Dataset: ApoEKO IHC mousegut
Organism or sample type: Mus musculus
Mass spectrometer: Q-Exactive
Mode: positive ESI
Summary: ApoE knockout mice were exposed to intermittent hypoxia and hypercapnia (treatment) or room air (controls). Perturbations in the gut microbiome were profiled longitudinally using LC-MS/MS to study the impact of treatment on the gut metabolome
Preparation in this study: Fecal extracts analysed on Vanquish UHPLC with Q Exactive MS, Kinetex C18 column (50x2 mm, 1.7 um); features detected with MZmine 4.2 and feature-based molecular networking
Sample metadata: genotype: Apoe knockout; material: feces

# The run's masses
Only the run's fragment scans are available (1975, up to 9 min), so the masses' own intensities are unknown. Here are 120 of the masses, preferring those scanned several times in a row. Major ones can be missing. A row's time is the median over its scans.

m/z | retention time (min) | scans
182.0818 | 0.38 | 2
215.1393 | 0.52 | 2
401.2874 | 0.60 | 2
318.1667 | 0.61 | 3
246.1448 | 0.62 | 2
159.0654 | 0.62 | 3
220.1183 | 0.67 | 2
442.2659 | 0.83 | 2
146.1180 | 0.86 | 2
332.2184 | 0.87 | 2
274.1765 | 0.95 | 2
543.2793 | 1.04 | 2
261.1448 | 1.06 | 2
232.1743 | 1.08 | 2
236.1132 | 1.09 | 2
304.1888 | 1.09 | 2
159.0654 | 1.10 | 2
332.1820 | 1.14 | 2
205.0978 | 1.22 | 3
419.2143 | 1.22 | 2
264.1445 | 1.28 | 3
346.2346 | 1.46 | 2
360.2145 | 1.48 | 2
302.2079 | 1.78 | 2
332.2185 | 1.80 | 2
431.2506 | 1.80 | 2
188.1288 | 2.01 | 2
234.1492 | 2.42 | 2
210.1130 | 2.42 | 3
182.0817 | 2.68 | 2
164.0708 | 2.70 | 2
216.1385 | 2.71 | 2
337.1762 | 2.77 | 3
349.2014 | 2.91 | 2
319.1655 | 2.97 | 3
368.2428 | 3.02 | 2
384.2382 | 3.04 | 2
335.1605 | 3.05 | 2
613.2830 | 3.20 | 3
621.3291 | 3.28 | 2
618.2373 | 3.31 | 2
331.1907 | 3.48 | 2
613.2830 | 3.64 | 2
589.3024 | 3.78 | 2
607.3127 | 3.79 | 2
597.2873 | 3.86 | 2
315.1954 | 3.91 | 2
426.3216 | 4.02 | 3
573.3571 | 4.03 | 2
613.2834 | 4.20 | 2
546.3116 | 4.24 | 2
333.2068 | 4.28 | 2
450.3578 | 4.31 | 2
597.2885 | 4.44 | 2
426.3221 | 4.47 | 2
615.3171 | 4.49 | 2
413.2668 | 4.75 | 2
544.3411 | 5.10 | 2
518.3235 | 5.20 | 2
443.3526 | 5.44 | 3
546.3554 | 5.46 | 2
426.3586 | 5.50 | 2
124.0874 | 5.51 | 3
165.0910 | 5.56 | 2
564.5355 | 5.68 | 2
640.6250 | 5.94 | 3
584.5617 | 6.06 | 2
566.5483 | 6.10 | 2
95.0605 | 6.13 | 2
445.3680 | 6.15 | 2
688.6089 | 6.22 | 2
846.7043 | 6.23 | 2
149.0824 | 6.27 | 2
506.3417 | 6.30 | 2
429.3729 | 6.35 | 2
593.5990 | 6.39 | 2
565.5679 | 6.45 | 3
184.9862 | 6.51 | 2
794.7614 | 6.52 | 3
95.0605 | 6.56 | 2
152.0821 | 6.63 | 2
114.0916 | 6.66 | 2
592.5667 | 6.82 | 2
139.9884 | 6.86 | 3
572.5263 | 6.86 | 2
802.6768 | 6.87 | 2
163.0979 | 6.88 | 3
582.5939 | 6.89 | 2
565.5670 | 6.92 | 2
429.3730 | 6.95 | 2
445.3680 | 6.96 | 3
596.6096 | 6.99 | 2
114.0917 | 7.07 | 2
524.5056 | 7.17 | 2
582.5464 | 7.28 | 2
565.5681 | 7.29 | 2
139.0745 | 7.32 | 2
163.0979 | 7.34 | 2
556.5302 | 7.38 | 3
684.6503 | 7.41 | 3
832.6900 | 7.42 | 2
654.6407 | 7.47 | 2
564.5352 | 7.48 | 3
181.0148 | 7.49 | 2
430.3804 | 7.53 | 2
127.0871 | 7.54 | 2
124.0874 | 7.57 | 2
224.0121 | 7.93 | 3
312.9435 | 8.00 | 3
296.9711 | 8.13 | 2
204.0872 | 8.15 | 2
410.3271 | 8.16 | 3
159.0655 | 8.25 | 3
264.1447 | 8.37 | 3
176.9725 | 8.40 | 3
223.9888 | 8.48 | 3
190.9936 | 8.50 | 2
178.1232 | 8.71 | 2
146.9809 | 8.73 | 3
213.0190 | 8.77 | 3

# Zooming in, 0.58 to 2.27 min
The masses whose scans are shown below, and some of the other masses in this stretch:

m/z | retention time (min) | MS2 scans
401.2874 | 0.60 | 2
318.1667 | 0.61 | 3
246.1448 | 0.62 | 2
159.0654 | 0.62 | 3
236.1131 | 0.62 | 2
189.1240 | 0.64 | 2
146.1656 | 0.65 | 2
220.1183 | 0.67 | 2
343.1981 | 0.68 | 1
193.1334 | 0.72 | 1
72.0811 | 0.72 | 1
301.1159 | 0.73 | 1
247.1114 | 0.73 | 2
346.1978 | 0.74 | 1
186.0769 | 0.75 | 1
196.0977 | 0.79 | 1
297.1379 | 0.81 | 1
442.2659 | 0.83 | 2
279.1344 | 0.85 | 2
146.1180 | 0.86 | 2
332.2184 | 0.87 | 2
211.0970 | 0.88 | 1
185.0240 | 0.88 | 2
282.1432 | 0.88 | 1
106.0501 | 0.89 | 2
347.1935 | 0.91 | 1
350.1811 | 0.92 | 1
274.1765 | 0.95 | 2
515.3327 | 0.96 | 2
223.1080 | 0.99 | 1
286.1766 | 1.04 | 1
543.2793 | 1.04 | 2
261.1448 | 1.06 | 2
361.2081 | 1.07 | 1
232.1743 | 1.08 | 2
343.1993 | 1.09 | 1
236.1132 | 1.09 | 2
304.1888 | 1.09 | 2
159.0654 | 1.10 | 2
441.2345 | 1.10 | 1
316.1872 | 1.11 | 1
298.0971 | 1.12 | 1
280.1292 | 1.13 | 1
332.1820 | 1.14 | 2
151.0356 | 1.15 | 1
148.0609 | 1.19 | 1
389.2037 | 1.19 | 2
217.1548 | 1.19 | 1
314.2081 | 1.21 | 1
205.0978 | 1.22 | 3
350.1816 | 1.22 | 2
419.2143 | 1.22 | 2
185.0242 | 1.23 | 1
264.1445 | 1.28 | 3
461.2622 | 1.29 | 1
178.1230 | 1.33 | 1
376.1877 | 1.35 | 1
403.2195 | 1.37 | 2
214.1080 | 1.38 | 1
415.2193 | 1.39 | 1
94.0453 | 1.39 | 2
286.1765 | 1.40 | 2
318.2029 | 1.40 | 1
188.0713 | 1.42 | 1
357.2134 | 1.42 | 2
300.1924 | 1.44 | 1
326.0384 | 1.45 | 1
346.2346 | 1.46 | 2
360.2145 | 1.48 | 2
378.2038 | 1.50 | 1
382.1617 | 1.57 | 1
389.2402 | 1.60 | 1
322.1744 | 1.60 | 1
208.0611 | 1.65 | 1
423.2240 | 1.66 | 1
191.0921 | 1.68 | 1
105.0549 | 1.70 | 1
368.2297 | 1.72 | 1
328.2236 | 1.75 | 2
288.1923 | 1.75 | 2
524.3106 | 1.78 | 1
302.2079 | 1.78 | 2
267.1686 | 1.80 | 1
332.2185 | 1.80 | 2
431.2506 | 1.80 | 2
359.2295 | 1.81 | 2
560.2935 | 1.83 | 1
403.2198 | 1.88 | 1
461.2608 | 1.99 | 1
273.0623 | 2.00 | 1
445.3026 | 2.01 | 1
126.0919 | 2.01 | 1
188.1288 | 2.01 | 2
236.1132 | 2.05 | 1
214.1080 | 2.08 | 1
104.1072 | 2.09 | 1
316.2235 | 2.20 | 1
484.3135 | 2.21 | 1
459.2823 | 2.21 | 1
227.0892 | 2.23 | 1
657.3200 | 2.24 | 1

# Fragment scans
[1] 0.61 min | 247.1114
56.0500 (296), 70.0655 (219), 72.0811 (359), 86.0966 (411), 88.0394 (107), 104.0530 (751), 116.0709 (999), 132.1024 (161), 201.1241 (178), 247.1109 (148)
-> Likely Methionylproline, CSCCC(N)C(=O)N1CCCC1C(=O)O or a close isomer (C10H18N2O3S, [M+H]+). Likely class: Carboxylic acids and derivatives.
Assigned peaks:
  m/z 247.1109 precursor
  m/z 201.1241 C9H17N2O3+ (CH2S lost)
  m/z 132.1024 C6H14NO2+
  m/z 116.0709 C5H10NO2+
  m/z 104.0530 C4H10NS+
  m/z 88.0394 C3H6NO2+
  m/z 86.0966 C5H12N+
  m/z 72.0811 C4H10N+
  m/z 70.0655 C4H8N+
  m/z 56.0500 C3H6N+

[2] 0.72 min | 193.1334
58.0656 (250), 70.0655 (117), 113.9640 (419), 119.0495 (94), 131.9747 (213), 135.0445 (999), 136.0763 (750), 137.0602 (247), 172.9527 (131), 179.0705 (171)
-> Best ion formula, uncertain: C11H17N2O+. A better scan would help confirm this. Much of the strong signal is not assigned to this ion.

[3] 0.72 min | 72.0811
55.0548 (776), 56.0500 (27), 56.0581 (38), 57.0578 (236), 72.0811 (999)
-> Best ion formula, uncertain: C4H10N+.
Assigned peaks:
  m/z 72.0811 precursor
  m/z 55.0548 C4H7+ (NH3 lost)

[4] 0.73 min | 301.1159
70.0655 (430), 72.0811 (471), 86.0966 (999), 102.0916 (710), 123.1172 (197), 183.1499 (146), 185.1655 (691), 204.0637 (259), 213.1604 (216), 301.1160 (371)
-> Likely tyrosyl-proline, NC(Cc1ccc(O)cc1)C(=O)N1CCCC1C(=O)O or a close isomer (C14H18N2O4, [M+Na]+). Another ion of the same compound would help confirm this.
Assigned peaks:
  m/z 301.1160 precursor
  m/z 204.0637 C9H11NNaO3+ (C5H7NO lost)
  m/z 123.1172 C9H15+
  m/z 102.0916 C5H12NO+
  m/z 86.0966 C5H12N+
  m/z 72.0811 C4H10N+
  m/z 70.0655 C4H8N+

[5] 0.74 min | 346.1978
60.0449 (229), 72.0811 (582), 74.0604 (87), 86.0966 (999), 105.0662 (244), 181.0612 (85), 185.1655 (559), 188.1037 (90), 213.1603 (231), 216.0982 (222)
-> Likely formula C15H27N3O6 ([M+H]+, ion C15H28N3O6+). Likely class: Polypeptides.
Ranked candidates for C15H27N3O6 [M+H]+:
  Val-Leu-Asp, CC(C)CC(NC(=O)C(N)C(C)C)C(=O)NC(CC(=O)O)C(=O)O 0.11
  Val-Ile-Asp, CCC(C)C(NC(=O)C(N)C(C)C)C(=O)NC(CC(=O)O)C(=O)O 0.05
  Leu-Val-Asp, CC(C)CC(N)C(=O)NC(C(=O)NC(CC(=O)O)C(=O)O)C(C)C 0.03
  something else 0.81
Assigned peaks:
  m/z 216.0982 C8H14N3O4+
  m/z 213.1603 C11H21N2O2+
  m/z 188.1037 C7H14N3O3+
  m/z 185.1655 C10H21N2O+
  m/z 181.0612 C8H9N2O3+
  m/z 105.0662 C3H9N2O2+
  m/z 86.0966 C5H12N+
  m/z 74.0604 C3H8NO+
  m/z 72.0811 C4H10N+
  m/z 60.0449 C2H6NO+

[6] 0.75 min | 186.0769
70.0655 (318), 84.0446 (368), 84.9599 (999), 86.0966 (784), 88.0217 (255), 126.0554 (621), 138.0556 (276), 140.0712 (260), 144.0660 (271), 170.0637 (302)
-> Likely formula C8H11NO4 ([M+H]+, ion C8H12NO4+).
Assigned peaks:
  m/z 144.0660 C6H10NO3+ (C2H2O lost)
  m/z 140.0712 C7H10NO2+ (CH2O2 lost)
  m/z 138.0556 C7H8NO2+ (CH4O2 lost)
  m/z 126.0554 C6H8NO2+ (C2H4O2 lost)
  m/z 86.0966 C5H12N+ (C3O4 lost)
  m/z 84.0446 C4H6NO+
  m/z 70.0655 C4H8N+

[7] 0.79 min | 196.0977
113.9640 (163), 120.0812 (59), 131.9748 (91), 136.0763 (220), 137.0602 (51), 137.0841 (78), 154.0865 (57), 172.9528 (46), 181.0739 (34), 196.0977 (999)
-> The ion is C10H14NO3+.
Assigned peaks:
  m/z 196.0977 precursor
  m/z 181.0739 C9H11NO3+•
  m/z 154.0865 C8H12NO2+ (C2H2O lost)
  m/z 137.0841 C8H11NO+•
  m/z 137.0602 C8H9O2+ (C2H5NO lost)
  m/z 136.0763 C8H10NO+ (C2H4O2 lost)
  m/z 120.0812 C8H10N+ (C2H4O3 lost)

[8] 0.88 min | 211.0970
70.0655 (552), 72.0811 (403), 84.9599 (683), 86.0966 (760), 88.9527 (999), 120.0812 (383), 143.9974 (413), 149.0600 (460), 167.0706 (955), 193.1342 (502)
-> Low-mass fragments fit 120.0812 C8H10N+, 72.0811 C4H10N+, 70.0655 C4H8N+. Formula: undetermined. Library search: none.

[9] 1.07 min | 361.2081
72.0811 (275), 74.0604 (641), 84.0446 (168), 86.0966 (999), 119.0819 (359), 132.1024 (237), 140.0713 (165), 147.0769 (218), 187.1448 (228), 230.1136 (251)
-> Likely formula C15H28N4O6 ([M+H]+, ion C15H29N4O6+).
Assigned peaks:
  m/z 230.1136 C9H16N3O4+
  m/z 187.1448 C9H19N2O2+
  m/z 147.0769 C5H11N2O3+
  m/z 140.0713 C7H10NO2+
  m/z 132.1024 C6H14NO2+
  m/z 119.0819 C4H11N2O2+
  m/z 86.0966 C5H12N+
  m/z 84.0446 C4H6NO+
  m/z 74.0604 C3H8NO+
  m/z 72.0811 C4H10N+

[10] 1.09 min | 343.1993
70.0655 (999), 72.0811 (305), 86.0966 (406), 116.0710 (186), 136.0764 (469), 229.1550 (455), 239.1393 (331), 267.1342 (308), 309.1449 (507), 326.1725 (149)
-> Likely formula C15H26N4O5 ([M+H]+, ion C15H27N4O5+).
Assigned peaks:
  m/z 326.1725 C15H24N3O5+ (NH3 lost)
  m/z 267.1342 C13H19N2O4+ (C2H8N2O lost)
  m/z 239.1393 C12H19N2O3+
  m/z 229.1550 C11H21N2O3+
  m/z 136.0764 C8H10NO+
  m/z 116.0710 C5H10NO2+
  m/z 86.0966 C5H12N+
  m/z 72.0811 C4H10N+
  m/z 70.0655 C4H8N+

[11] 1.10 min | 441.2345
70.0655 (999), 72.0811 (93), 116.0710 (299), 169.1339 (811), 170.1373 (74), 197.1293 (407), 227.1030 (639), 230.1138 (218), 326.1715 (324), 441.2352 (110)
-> Likely formula C20H32N4O7 ([M+H]+, ion C20H33N4O7+). Likely class: Polypeptides.
Ranked candidates for C20H32N4O7 [M+H]+:
  CC(C)C(NC(=O)C1CCCN1)C(=O)NC(CCC(=O)O)C(=O)N1CCCC1C(=O)O (in silico) 0.22
  something else 0.78
Assigned peaks:
  m/z 441.2352 precursor
  m/z 326.1715 C15H24N3O5+
  m/z 230.1138 C9H16N3O4+
  m/z 227.1030 C10H15N2O4+
  m/z 197.1293 C10H17N2O2+
  m/z 169.1339 C9H17N2O+
  m/z 116.0710 C5H10NO2+
  m/z 72.0811 C4H10N+
  m/z 70.0655 C4H8N+

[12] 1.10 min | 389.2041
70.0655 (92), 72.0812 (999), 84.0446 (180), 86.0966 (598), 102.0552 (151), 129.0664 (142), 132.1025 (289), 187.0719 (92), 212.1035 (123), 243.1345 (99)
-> Likely formula C16H28N4O7 ([M+H]+, ion C16H29N4O7+).
Assigned peaks:
  m/z 243.1345 C11H19N2O4+
  m/z 212.1035 C9H14N3O3+
  m/z 187.0719 C7H11N2O4+
  m/z 132.1025 C6H14NO2+
  m/z 129.0664 C5H9N2O2+
  m/z 102.0552 C4H8NO2+
  m/z 86.0966 C5H12N+
  m/z 84.0446 C4H6NO+
  m/z 72.0812 C4H10N+
  m/z 70.0655 C4H8N+

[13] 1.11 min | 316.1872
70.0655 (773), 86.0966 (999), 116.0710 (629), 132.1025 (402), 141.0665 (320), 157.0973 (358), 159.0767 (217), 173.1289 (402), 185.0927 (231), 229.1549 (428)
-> Likely formula C14H25N3O5 ([M+H]+, ion C14H26N3O5+). Likely class: Carboxylic acids and derivatives.
Ranked candidates for C14H25N3O5 [M+H]+:
  Ser-Pro-Leu, CC(C)CC(NC(=O)C1CCCN1C(=O)C(N)CO)C(=O)O 0.12
  Ser-Pro-Ile, CCC(C)C(NC(=O)C1CCCN1C(=O)C(N)CO)C(=O)O 0.06
  something else 0.82
Assigned peaks:
  m/z 229.1549 C11H21N2O3+ (C3H5NO2 lost)
  m/z 185.0927 C8H13N2O3+
  m/z 173.1289 C8H17N2O2+
  m/z 159.0767 C6H11N2O3+
  m/z 157.0973 C7H13N2O2+
  m/z 141.0665 C6H9N2O2+
  m/z 132.1025 C6H14NO2+
  m/z 116.0710 C5H10NO2+
  m/z 86.0966 C5H12N+
  m/z 70.0655 C4H8N+

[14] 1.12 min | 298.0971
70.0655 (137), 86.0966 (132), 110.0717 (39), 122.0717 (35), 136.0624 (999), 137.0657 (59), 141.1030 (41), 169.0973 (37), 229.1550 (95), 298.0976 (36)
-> [M+H]+ of C11H15N5O3S, probably 5'-methylthioadenosine, CSCC1OC(n2cnc3c(N)ncnc32)C(O)C1O.
Ranked candidates for C11H15N5O3S [M+H]+:
  5'-methylthioadenosine, CSCC1OC(n2cnc3c(N)ncnc32)C(O)C1O 0.85
  something else 0.15
Assigned peaks:
  m/z 298.0976 precursor
  m/z 141.1030 C7H13N2O+
  m/z 136.0624 C5H6N5+ protonated adenine
  m/z 86.0966 C5H12N+
  m/z 70.0655 C4H8N+

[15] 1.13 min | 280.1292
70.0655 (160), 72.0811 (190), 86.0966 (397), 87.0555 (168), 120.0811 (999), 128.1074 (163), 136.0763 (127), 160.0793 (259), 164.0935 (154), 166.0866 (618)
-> Likely formula C13H17N3O4 ([M+H]+, ion C13H18N3O4+). Likely class: Carboxylic acids and derivatives.
Ranked candidates for C13H17N3O4 [M+H]+:
  Gly-Gly-Phe, NCC(=O)NCC(=O)NC(Cc1ccccc1)C(=O)O 0.24
  something else 0.76
Assigned peaks:
  m/z 166.0866 C9H12NO2+
  m/z 136.0763 C8H10NO+
  m/z 128.1074 C7H14NO+
  m/z 120.0811 C8H10N+
  m/z 87.0555 C3H7N2O+
  m/z 86.0966 C5H12N+
  m/z 72.0811 C4H10N+
  m/z 70.0655 C4H8N+

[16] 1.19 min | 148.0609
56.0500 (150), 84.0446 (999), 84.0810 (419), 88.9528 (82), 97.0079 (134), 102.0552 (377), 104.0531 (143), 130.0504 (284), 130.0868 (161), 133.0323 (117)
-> glutamic acid, NC(CCC(=O)O)C(=O)O; C5H9NO4, [M+H]+. No standard was run. Likely class: Carboxylic acids and derivatives.
Ranked candidates for C5H9NO4 [M+H]+:
  glutamic acid, NC(CCC(=O)O)C(=O)O 0.94
  something else 0.06
Assigned peaks:
  m/z 130.0504 C5H8NO3+ (H2O lost)
  m/z 102.0552 C4H8NO2+ (CH2O2 lost)
  m/z 84.0446 C4H6NO+ (CH2O2 + H2O lost)
  m/z 56.0500 C3H6N+ (C2H4O4 lost)

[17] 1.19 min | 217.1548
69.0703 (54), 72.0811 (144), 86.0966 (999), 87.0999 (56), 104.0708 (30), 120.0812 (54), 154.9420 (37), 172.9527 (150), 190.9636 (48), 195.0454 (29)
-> Likely formula C10H20N2O3 ([M+H]+, ion C10H21N2O3+). Likely class: Carboxylic acids and derivatives.
Assigned peaks:
  m/z 120.0812 C8H10N+
  m/z 86.0966 C5H12N+
  m/z 72.0811 C4H10N+
  m/z 69.0703 C5H9+

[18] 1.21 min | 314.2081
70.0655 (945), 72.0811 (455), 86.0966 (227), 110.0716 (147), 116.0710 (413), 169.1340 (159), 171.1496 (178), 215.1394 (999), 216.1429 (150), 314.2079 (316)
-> Likely formula C15H27N3O4 ([M+H]+, ion C15H28N3O4+).
Assigned peaks:
  m/z 314.2079 precursor
  m/z 215.1394 C10H19N2O3+ (C5H9NO lost)
  m/z 171.1496 C9H19N2O+
  m/z 169.1340 C9H17N2O+
  m/z 116.0710 C5H10NO2+
  m/z 110.0716 C5H8N3+
  m/z 86.0966 C5H12N+
  m/z 72.0811 C4H10N+
  m/z 70.0655 C4H8N+

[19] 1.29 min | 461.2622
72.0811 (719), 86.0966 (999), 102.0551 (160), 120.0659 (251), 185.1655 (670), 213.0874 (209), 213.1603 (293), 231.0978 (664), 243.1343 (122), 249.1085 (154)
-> Likely formula C20H36N4O8 ([M+H]+, ion C20H37N4O8+).
Assigned peaks:
  m/z 249.1085 C9H17N2O6+
  m/z 243.1343 C11H19N2O4+
  m/z 231.0978 C9H15N2O5+
  m/z 213.1603 C11H21N2O2+
  m/z 213.0874 C9H13N2O4+
  m/z 185.1655 C10H21N2O+
  m/z 120.0659 C4H10NO3+
  m/z 102.0551 C4H8NO2+
  m/z 86.0966 C5H12N+
  m/z 72.0811 C4H10N+

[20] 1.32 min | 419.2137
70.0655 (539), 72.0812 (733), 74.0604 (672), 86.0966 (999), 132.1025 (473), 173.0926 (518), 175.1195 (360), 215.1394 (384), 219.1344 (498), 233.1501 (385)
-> Likely formula C17H30N4O8 ([M+H]+, ion C17H31N4O8+).
Assigned peaks:
  m/z 233.1501 C10H21N2O4+
  m/z 219.1344 C9H19N2O4+
  m/z 215.1394 C10H19N2O3+
  m/z 175.1195 C6H15N4O2+
  m/z 173.0926 C7H13N2O3+
  m/z 132.1025 C6H14NO2+
  m/z 86.0966 C5H12N+
  m/z 74.0604 C3H8NO+
  m/z 72.0812 C4H10N+
  m/z 70.0655 C4H8N+

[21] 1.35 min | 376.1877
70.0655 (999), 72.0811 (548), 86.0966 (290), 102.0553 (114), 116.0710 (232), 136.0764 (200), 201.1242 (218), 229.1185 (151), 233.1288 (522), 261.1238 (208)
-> Best ion formula, uncertain: C19H26N3O5+.
Assigned peaks:
  m/z 261.1238 C14H17N2O3+
  m/z 233.1288 C13H17N2O2+
  m/z 229.1185 C10H17N2O4+
  m/z 201.1242 C9H17N2O3+
  m/z 136.0764 C8H10NO+
  m/z 116.0710 C5H10NO2+
  m/z 102.0553 C4H8NO2+
  m/z 86.0966 C5H12N+
  m/z 72.0811 C4H10N+
  m/z 70.0655 C4H8N+

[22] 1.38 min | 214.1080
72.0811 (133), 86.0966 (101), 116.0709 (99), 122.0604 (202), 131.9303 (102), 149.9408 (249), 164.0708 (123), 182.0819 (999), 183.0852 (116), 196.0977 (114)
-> Likely formula C10H15NO4 ([M+H]+, ion C10H16NO4+).
Assigned peaks:
  m/z 196.0977 C10H14NO3+ (H2O lost)
  m/z 182.0819 C9H12NO3+ (CH4O lost)
  m/z 164.0708 C9H10NO2+
  m/z 122.0604 C7H8NO+ (C3H8O3 lost)
  m/z 116.0709 C5H10NO2+ (C5H6O2 lost)
  m/z 86.0966 C5H12N+
  m/z 72.0811 C4H10N+

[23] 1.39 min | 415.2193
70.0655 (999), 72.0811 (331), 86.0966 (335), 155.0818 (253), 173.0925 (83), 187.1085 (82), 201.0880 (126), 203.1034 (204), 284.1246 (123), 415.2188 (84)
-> Likely formula C18H30N4O7 ([M+H]+, ion C18H31N4O7+). Likely class: Polypeptides.
Ranked candidates for C18H30N4O7 [M+H]+:
  CCC(C)C(NC(=O)C(CCC(=O)O)NC(=O)CNC(=O)C1CCCN1)C(=O)O (in silico) 0.10
  CC(C)CC(NC(=O)C(CCC(=O)O)NC(=O)CNC(=O)C1CCCN1)C(=O)O (in silico) 0.09
  something else 0.81
Assigned peaks:
  m/z 415.2188 precursor
  m/z 284.1246 C12H18N3O5+
  m/z 203.1034 C8H15N2O4+
  m/z 201.0880 C8H13N2O4+
  m/z 187.1085 C8H15N2O3+
  m/z 173.0925 C7H13N2O3+
  m/z 155.0818 C7H11N2O2+
  m/z 86.0966 C5H12N+
  m/z 72.0811 C4H10N+
  m/z 70.0655 C4H8N+

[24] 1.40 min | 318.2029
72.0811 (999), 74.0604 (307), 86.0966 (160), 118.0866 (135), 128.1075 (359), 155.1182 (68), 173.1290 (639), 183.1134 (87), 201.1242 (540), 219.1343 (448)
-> Likely formula C14H27N3O5 ([M+H]+, ion C14H28N3O5+).
Ranked candidates for C14H27N3O5 [M+H]+:
  Val-Thr-Val, CC(C)C(N)C(=O)NC(C(=O)NC(C(=O)O)C(C)C)C(C)O 0.49
  something else 0.51
Assigned peaks:
  m/z 219.1343 C9H19N2O4+ (C5H9NO lost)
  m/z 201.1242 C9H17N2O3+
  m/z 183.1134 C9H15N2O2+
  m/z 173.1290 C8H17N2O2+
  m/z 155.1182 C8H15N2O+
  m/z 128.1075 C7H14NO+
  m/z 118.0866 C5H12NO2+
  m/z 86.0966 C5H12N+
  m/z 74.0604 C3H8NO+
  m/z 72.0811 C4H10N+

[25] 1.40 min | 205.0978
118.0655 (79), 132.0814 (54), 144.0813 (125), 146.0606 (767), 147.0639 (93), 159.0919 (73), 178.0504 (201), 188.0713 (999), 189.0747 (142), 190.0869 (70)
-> Formula C11H12N2O2, ion [M+H]+. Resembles Tryptophan (NC(Cc1c[nH]c2ccccc12)C(=O)O) but not peak for peak; possibly an isomer. Alternative with the same formula: O=C(O)CNCc1c[nH]c2ccccc12.
Assigned peaks:
  m/z 188.0713 C11H10NO2+ (NH3 lost)
  m/z 159.0919 C10H11N2+ (CH2O2 lost)
  m/z 146.0606 C9H8NO+ (C2H5NO lost)
  m/z 144.0813 C10H10N+ (CH3NO2 lost)
  m/z 132.0814 C9H10N+ (C2H3NO2 lost)
  m/z 118.0655 C8H8N+ (C3H5NO2 lost)

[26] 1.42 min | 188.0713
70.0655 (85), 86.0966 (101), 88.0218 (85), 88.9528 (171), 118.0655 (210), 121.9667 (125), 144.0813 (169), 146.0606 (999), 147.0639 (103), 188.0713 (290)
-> The ion is C11H10NO2+.
Assigned peaks:
  m/z 188.0713 precursor
  m/z 146.0606 C9H8NO+ (C2H2O lost)
  m/z 144.0813 C10H10N+ (CO2 lost)
  m/z 118.0655 C8H8N+ (C3H2O2 lost)

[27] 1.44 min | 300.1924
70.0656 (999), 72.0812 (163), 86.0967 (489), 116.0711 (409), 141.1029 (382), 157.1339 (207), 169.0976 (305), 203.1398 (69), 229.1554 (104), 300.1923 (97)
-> Comes out with scan 24, and the two masses fit one molecule, C14H27N3O5, as [M+H]+ there and [M+H-H2O]+ here. The ion is then C14H26N3O4+.
Ranked candidates for C14H25N3O4 [M+H]+:
  Ala-Ile-Pro, CCC(C)C(NC(=O)C(C)N)C(=O)N1CCCC1C(=O)O 0.18
  Ile-Ala-Pro, CCC(C)C(N)C(=O)NC(C)C(=O)N1CCCC1C(=O)O 0.07
  Leu-Ala-Pro, CC(C)CC(N)C(=O)NC(C)C(=O)N1CCCC1C(=O)O 0.06
  something else 0.69
Assigned peaks:
  m/z 300.1923 precursor
  m/z 229.1554 C11H21N2O3+ (C3H5NO lost)
  m/z 203.1398 C9H19N2O3+ (C5H7NO lost)
  m/z 169.0976 C8H13N2O2+
  m/z 157.1339 C8H17N2O+
  m/z 141.1029 C7H13N2O+
  m/z 116.0711 C5H10NO2+
  m/z 86.0967 C5H12N+
  m/z 72.0812 C4H10N+
  m/z 70.0656 C4H8N+

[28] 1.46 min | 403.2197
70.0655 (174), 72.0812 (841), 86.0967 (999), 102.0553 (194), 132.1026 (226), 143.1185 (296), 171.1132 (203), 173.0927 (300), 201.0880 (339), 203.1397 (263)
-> Likely formula C17H30N4O7 ([M+H]+, ion C17H31N4O7+).
Assigned peaks:
  m/z 203.1397 C9H19N2O3+
  m/z 201.0880 C8H13N2O4+
  m/z 173.0927 C7H13N2O3+
  m/z 171.1132 C8H15N2O2+
  m/z 143.1185 C7H15N2O+
  m/z 132.1026 C6H14NO2+
  m/z 102.0553 C4H8NO2+
  m/z 86.0967 C5H12N+
  m/z 72.0812 C4H10N+
  m/z 70.0655 C4H8N+

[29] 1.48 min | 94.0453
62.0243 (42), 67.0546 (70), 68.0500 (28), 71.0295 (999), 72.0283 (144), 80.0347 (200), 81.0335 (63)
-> Formula: undetermined. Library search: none.

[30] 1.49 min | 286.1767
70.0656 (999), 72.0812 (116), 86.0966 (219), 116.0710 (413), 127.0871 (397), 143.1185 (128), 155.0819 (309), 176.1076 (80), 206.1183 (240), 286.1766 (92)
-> Likely formula C13H23N3O4 ([M+H]+, ion C13H24N3O4+).
Ranked candidates for C13H23N3O4 [M+H]+:
  Gly-Pro-Ile, CCC(C)C(NC(=O)C1CCCN1C(=O)CN)C(=O)O 0.15
  Gly-Pro-Leu, CC(C)CC(NC(=O)C1CCCN1C(=O)CN)C(=O)O 0.10
  something else 0.75
Assigned peaks:
  m/z 286.1766 precursor
  m/z 206.1183 C12H16NO2+
  m/z 176.1076 C11H14NO+
  m/z 155.0819 C7H11N2O2+
  m/z 143.1185 C7H15N2O+
  m/z 127.0871 C6H11N2O+
  m/z 116.0710 C5H10NO2+
  m/z 86.0966 C5H12N+
  m/z 72.0812 C4H10N+
  m/z 70.0656 C4H8N+

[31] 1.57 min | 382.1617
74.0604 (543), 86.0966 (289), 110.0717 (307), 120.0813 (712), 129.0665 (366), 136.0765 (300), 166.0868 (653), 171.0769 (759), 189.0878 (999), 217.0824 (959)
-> Likely formula C17H23N3O7 ([M+H]+, ion C17H24N3O7+).
Ranked candidates for C17H23N3O7 [M+H]+:
  Asp-Thr-Phe, CC(O)C(NC(=O)C(N)CC(=O)O)C(=O)NC(Cc1ccccc1)C(=O)O 0.09
  Ser-Glu-Phe, NC(CO)C(=O)NC(CCC(=O)O)C(=O)NC(Cc1ccccc1)C(=O)O 0.07
  Glu-Ser-Phe, NC(CCC(=O)O)C(=O)NC(CO)C(=O)NC(Cc1ccccc1)C(=O)O 0.04
  something else 0.80
Assigned peaks:
  m/z 217.0824 C8H13N2O5+
  m/z 189.0878 C7H13N2O4+
  m/z 171.0769 C7H11N2O3+
  m/z 166.0868 C9H12NO2+
  m/z 136.0765 C8H10NO+
  m/z 129.0665 C5H9N2O2+
  m/z 120.0813 C8H10N+
  m/z 110.0717 C5H8N3+
  m/z 86.0966 C5H12N+
  m/z 74.0604 C3H8NO+

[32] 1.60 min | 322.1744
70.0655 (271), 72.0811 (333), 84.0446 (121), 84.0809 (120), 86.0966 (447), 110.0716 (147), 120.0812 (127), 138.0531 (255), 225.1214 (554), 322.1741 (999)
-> Likely formula C14H25N3O4 ([M+Na]+, ion C14H25N3NaO4+).
Ranked candidates for C14H25N3O4 [M+Na]+:
  Leu-Ala-Pro, CC(C)CC(N)C(=O)NC(C)C(=O)N1CCCC1C(=O)O 0.16
  Ile-Ala-Pro, CCC(C)C(N)C(=O)NC(C)C(=O)N1CCCC1C(=O)O 0.15
  something else 0.69
Assigned peaks:
  m/z 322.1741 precursor
  m/z 225.1214 C9H18N2NaO3+ (C5H7NO lost)
  m/z 138.0531 C5H9NNaO2+
  m/z 120.0812 C8H10N+
  m/z 110.0716 C5H8N3+
  m/z 86.0966 C5H12N+
  m/z 84.0809 C5H10N+
  m/z 84.0446 C4H6NO+
  m/z 72.0811 C4H10N+
  m/z 70.0655 C4H8N+

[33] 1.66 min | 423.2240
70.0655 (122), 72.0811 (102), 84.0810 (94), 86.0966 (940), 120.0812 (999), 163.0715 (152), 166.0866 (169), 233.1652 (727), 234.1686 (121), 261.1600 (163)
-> Likely formula C20H30N4O6 ([M+H]+, ion C20H31N4O6+).
Assigned peaks:
  m/z 261.1600 C15H21N2O2+
  m/z 233.1652 C14H21N2O+
  m/z 166.0866 C9H12NO2+
  m/z 163.0715 C5H11N2O4+
  m/z 120.0812 C8H10N+
  m/z 86.0966 C5H12N+
  m/z 84.0810 C5H10N+
  m/z 72.0811 C4H10N+
  m/z 70.0655 C4H8N+

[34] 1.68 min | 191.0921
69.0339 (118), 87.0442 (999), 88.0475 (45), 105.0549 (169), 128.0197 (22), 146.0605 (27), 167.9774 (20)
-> Likely formula C8H14O5 ([M+H]+, ion C8H15O5+).
Ranked candidates for C8H14O5 [M+H]+:
  CC(O)CC(=O)OC(C)CC(=O)O 0.26
  something else 0.74
Assigned peaks:
  m/z 105.0549 C4H9O3+ (C4H6O2 lost)
  m/z 87.0442 C4H7O2+
  m/z 69.0339 C4H5O+

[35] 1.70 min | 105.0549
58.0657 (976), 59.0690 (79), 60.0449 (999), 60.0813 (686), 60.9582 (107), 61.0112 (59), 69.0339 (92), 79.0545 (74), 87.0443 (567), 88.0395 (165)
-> Likely formula C4H8O3 ([M+H]+, ion C4H9O3+).

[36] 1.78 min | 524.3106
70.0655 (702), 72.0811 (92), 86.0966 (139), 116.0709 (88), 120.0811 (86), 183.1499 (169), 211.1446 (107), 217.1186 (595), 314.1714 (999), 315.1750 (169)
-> Likely formula C25H41N5O7 ([M+H]+, ion C25H42N5O7+). Likely class: Polypeptides.
Ranked candidates for C25H41N5O7 [M+H]+:
  CCC(C)C(NC(=O)C1CCCN1)C(=O)N1CCCC1C(=O)N1CCCC1C(=O)NC(C(=O)O)C(C)O (in silico) 0.13
  something else 0.87
Assigned peaks:
  m/z 314.1714 C14H24N3O5+
  m/z 217.1186 C9H17N2O4+
  m/z 211.1446 C11H19N2O2+
  m/z 183.1499 C10H19N2O+
  m/z 120.0811 C8H10N+
  m/z 116.0709 C5H10NO2+
  m/z 86.0966 C5H12N+
  m/z 72.0811 C4H10N+
  m/z 70.0655 C4H8N+

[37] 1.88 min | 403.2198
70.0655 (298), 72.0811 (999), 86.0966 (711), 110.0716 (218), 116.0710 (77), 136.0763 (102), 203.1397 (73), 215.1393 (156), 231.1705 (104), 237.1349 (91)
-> Likely formula C17H30N4O7 ([M+H]+, ion C17H31N4O7+).
Assigned peaks:
  m/z 237.1349 C11H17N4O2+
  m/z 231.1705 C11H23N2O3+
  m/z 215.1393 C10H19N2O3+
  m/z 203.1397 C9H19N2O3+
  m/z 136.0763 C8H10NO+
  m/z 116.0710 C5H10NO2+
  m/z 110.0716 C5H8N3+
  m/z 86.0966 C5H12N+
  m/z 72.0811 C4H10N+
  m/z 70.0655 C4H8N+

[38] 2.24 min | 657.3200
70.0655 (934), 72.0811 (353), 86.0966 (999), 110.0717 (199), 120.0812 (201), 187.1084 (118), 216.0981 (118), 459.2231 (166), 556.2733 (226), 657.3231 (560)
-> Likely formula C30H46N6O9 ([M+Na]+, ion C30H46N6NaO9+). Another ion of the same compound would help confirm this.
Assigned peaks:
  m/z 657.3231 precursor
  m/z 459.2231 C21H32N4NaO6+
  m/z 216.0981 C8H14N3O4+
  m/z 187.1084 C8H15N2O3+
  m/z 120.0812 C8H10N+
  m/z 110.0717 C5H8N3+
  m/z 86.0966 C5H12N+
  m/z 72.0811 C4H10N+
  m/z 70.0655 C4H8N+

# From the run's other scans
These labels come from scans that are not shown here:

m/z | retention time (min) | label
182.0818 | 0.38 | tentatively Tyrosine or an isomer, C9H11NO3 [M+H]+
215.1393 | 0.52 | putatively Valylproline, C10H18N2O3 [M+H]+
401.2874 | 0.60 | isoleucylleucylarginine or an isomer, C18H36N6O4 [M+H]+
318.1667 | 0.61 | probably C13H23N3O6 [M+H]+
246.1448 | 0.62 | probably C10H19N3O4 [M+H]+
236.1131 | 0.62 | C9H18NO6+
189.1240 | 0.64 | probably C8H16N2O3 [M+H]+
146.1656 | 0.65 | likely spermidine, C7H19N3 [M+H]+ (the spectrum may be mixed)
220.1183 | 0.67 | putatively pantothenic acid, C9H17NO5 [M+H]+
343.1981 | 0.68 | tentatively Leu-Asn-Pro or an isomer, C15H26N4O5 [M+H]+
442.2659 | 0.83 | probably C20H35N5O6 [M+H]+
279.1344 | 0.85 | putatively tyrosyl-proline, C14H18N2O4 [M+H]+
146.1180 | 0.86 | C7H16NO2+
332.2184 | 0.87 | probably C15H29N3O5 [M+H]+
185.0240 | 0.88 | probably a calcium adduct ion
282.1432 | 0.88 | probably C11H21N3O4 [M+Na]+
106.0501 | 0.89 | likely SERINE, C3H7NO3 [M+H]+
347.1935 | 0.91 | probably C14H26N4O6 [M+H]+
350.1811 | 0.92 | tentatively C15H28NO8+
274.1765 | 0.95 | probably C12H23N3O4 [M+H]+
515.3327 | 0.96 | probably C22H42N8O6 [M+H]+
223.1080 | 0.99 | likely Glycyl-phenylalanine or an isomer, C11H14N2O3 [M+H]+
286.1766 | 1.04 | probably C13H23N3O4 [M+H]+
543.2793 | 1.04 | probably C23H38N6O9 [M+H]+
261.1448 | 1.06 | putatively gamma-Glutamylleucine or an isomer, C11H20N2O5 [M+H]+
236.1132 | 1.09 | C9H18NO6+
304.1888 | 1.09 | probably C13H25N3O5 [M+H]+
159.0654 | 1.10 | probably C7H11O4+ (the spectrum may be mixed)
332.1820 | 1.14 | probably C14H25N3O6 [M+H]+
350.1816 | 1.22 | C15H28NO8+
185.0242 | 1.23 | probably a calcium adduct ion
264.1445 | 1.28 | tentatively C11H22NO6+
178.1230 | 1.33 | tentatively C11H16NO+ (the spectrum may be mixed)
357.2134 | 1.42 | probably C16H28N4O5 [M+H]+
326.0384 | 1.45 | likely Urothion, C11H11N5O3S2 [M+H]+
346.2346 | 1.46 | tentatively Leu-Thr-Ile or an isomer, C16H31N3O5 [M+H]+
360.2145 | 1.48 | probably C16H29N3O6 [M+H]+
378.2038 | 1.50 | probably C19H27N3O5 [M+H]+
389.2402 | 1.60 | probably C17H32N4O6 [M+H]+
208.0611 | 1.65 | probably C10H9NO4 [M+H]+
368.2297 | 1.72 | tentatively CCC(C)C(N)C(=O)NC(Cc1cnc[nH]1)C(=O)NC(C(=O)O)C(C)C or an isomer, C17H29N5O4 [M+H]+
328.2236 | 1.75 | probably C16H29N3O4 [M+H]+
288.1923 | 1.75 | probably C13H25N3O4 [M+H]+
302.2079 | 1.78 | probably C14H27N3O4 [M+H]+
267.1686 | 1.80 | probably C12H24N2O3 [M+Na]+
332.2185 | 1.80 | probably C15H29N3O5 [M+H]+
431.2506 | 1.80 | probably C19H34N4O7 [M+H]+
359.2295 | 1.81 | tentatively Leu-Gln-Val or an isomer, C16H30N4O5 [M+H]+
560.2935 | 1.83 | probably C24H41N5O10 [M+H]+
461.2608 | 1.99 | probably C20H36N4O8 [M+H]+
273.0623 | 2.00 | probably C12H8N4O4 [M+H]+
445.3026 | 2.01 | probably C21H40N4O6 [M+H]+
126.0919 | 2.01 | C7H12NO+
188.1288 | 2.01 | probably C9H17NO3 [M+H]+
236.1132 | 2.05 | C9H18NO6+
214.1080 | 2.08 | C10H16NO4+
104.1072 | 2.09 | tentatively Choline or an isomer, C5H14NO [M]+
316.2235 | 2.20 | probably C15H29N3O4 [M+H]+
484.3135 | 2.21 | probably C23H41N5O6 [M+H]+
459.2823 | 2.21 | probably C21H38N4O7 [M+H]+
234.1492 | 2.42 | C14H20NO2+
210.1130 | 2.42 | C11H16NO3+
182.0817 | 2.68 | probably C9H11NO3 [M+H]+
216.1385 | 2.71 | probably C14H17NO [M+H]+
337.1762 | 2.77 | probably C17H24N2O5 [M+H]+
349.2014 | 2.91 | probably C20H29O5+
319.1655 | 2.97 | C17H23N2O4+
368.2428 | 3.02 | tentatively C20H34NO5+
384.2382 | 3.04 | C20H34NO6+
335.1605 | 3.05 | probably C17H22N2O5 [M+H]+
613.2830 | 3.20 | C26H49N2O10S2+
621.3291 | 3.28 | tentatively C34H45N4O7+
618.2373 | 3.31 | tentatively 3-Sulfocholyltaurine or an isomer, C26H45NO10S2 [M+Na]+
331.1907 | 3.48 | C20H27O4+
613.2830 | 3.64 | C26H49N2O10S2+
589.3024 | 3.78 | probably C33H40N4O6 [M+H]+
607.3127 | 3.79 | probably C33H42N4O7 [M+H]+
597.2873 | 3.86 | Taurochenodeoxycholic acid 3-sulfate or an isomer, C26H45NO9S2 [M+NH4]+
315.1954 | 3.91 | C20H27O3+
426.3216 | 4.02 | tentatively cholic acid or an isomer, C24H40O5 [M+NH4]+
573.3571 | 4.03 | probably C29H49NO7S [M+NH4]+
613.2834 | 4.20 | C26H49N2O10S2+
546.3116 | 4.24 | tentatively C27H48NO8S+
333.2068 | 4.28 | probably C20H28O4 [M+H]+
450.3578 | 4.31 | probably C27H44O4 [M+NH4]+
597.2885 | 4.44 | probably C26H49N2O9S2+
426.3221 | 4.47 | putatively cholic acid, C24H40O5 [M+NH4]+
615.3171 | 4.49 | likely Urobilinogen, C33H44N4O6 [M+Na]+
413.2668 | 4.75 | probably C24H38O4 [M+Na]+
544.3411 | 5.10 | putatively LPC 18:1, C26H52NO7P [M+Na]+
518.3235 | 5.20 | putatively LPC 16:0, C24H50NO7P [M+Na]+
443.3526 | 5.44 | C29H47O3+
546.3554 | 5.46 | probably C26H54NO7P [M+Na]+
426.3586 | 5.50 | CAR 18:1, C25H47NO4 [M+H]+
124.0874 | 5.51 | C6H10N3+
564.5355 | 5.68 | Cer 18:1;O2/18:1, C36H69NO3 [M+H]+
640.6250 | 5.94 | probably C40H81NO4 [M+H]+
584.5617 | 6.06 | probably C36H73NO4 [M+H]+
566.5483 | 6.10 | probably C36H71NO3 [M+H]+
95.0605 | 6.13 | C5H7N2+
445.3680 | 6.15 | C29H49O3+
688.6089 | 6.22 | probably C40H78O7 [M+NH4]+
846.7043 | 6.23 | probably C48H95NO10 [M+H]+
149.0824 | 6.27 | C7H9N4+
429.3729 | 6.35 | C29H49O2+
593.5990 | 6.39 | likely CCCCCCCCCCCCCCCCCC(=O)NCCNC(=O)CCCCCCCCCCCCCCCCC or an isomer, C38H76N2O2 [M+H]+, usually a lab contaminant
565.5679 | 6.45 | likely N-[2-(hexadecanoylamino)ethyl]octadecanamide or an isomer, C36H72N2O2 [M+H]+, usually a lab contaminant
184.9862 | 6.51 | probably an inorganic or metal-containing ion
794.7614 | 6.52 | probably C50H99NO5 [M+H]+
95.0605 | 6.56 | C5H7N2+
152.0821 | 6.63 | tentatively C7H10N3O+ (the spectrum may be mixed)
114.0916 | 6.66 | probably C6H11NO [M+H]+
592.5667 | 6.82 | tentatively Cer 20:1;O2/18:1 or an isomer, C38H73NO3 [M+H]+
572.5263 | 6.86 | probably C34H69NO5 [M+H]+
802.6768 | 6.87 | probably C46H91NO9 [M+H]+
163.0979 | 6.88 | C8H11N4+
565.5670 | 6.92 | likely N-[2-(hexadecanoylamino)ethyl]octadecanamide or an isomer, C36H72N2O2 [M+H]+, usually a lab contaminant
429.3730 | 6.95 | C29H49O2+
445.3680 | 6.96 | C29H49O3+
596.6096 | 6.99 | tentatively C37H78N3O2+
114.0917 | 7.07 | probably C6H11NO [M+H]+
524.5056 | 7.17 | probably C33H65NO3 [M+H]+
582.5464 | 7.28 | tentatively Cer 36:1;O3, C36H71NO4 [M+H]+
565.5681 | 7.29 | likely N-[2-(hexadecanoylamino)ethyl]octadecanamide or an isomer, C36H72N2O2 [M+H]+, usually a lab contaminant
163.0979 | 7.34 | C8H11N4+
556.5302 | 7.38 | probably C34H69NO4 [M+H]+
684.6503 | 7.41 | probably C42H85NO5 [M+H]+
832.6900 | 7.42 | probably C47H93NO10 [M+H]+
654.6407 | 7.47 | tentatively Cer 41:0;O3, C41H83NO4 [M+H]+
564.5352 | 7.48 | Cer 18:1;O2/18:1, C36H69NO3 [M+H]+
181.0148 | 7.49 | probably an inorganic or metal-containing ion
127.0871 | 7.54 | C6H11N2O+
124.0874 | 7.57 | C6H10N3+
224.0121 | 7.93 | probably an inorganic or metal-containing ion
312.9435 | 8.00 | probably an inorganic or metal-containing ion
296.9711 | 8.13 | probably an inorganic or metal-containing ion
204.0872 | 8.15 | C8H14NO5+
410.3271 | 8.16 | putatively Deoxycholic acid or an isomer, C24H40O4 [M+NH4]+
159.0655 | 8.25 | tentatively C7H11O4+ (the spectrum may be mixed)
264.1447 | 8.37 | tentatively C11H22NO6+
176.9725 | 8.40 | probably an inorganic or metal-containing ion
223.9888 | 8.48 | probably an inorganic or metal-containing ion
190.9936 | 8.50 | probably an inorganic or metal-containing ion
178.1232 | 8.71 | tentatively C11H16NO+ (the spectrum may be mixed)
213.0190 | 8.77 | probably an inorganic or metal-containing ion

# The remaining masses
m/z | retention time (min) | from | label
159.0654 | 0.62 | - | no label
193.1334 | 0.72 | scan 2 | tentatively C11H17N2O+ (the spectrum may be mixed)
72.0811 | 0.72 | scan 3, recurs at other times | tentatively C4H10N+ (perhaps background, or a peak's tail)
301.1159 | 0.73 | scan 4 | likely tyrosyl-proline or an isomer, C14H18N2O4 [M+Na]+
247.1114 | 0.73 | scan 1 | likely Methionylproline or an isomer, C10H18N2O3S [M+H]+
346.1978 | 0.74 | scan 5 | probably C15H27N3O6 [M+H]+
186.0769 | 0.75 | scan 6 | probably C8H11NO4 [M+H]+
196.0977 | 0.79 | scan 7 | C10H14NO3+
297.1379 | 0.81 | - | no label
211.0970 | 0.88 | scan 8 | no label
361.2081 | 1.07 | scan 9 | probably C15H28N4O6 [M+H]+
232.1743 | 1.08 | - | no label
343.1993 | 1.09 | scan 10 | probably C15H26N4O5 [M+H]+
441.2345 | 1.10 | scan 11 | probably C20H32N4O7 [M+H]+
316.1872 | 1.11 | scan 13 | probably C14H25N3O5 [M+H]+
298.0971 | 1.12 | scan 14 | likely 5'-methylthioadenosine, C11H15N5O3S [M+H]+
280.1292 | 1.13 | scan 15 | probably C13H17N3O4 [M+H]+
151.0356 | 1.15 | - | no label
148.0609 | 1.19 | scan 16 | glutamic acid, C5H9NO4 [M+H]+
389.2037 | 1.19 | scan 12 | probably C16H28N4O7 [M+H]+
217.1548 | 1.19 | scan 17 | probably C10H20N2O3 [M+H]+
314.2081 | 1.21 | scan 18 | probably C15H27N3O4 [M+H]+
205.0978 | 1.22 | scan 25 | tentatively Tryptophan or an isomer, C11H12N2O2 [M+H]+
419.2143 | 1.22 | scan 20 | probably C17H30N4O8 [M+H]+
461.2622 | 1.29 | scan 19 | probably C20H36N4O8 [M+H]+
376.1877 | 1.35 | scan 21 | tentatively C19H26N3O5+
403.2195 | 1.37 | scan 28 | probably C17H30N4O7 [M+H]+
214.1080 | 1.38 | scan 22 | probably C10H15NO4 [M+H]+
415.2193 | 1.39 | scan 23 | probably C18H30N4O7 [M+H]+
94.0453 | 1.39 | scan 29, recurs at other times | no label (perhaps background, or a peak's tail)
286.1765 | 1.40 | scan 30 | probably C13H23N3O4 [M+H]+
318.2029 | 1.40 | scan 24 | probably C14H27N3O5 [M+H]+
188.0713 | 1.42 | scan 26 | C11H10NO2+
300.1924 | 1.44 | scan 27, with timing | probably [M+H-H2O]+ of the molecule that gives 318.2029 (C14H27N3O5)
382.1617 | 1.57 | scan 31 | probably C17H23N3O7 [M+H]+
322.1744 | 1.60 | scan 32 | probably C14H25N3O4 [M+Na]+
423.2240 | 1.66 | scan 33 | probably C20H30N4O6 [M+H]+
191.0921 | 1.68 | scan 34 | probably C8H14O5 [M+H]+
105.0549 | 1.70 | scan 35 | probably C4H8O3 [M+H]+
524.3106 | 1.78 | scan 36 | probably C25H41N5O7 [M+H]+
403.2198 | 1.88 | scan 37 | probably C17H30N4O7 [M+H]+
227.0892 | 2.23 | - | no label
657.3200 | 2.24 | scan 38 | probably C30H46N6O9 [M+Na]+
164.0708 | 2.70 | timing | probably [M+H-H2O]+ of the molecule that gives 182.0817 (C9H11NO3)
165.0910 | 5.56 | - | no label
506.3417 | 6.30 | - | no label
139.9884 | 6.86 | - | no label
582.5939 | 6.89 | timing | probably [M+NH4]+ of the molecule that gives 565.5670 (likely N-[2-(hexadecanoylamino)ethyl]octadecanamide or an isomer), usually a lab contaminant
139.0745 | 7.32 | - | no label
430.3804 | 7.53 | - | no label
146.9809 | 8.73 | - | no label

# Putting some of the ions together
- At 1.40 min, 2 masses probably come from one molecule, C14H27N3O5: 318.2029 [M+H]+ and 300.1924 [M+H-H2O]+.
- At 2.68 min, 2 masses probably come from one molecule, C9H11NO3: 182.0817 [M+H]+ and 164.0708 [M+H-H2O]+.
- At 6.92 min, 2 masses probably come from one molecule, likely N-[2-(hexadecanoylamino)ethyl]octadecanamide or an isomer (C36H72N2O2), usually a lab contaminant: 565.5670 [M+H]+ and 582.5939 [M+NH4]+.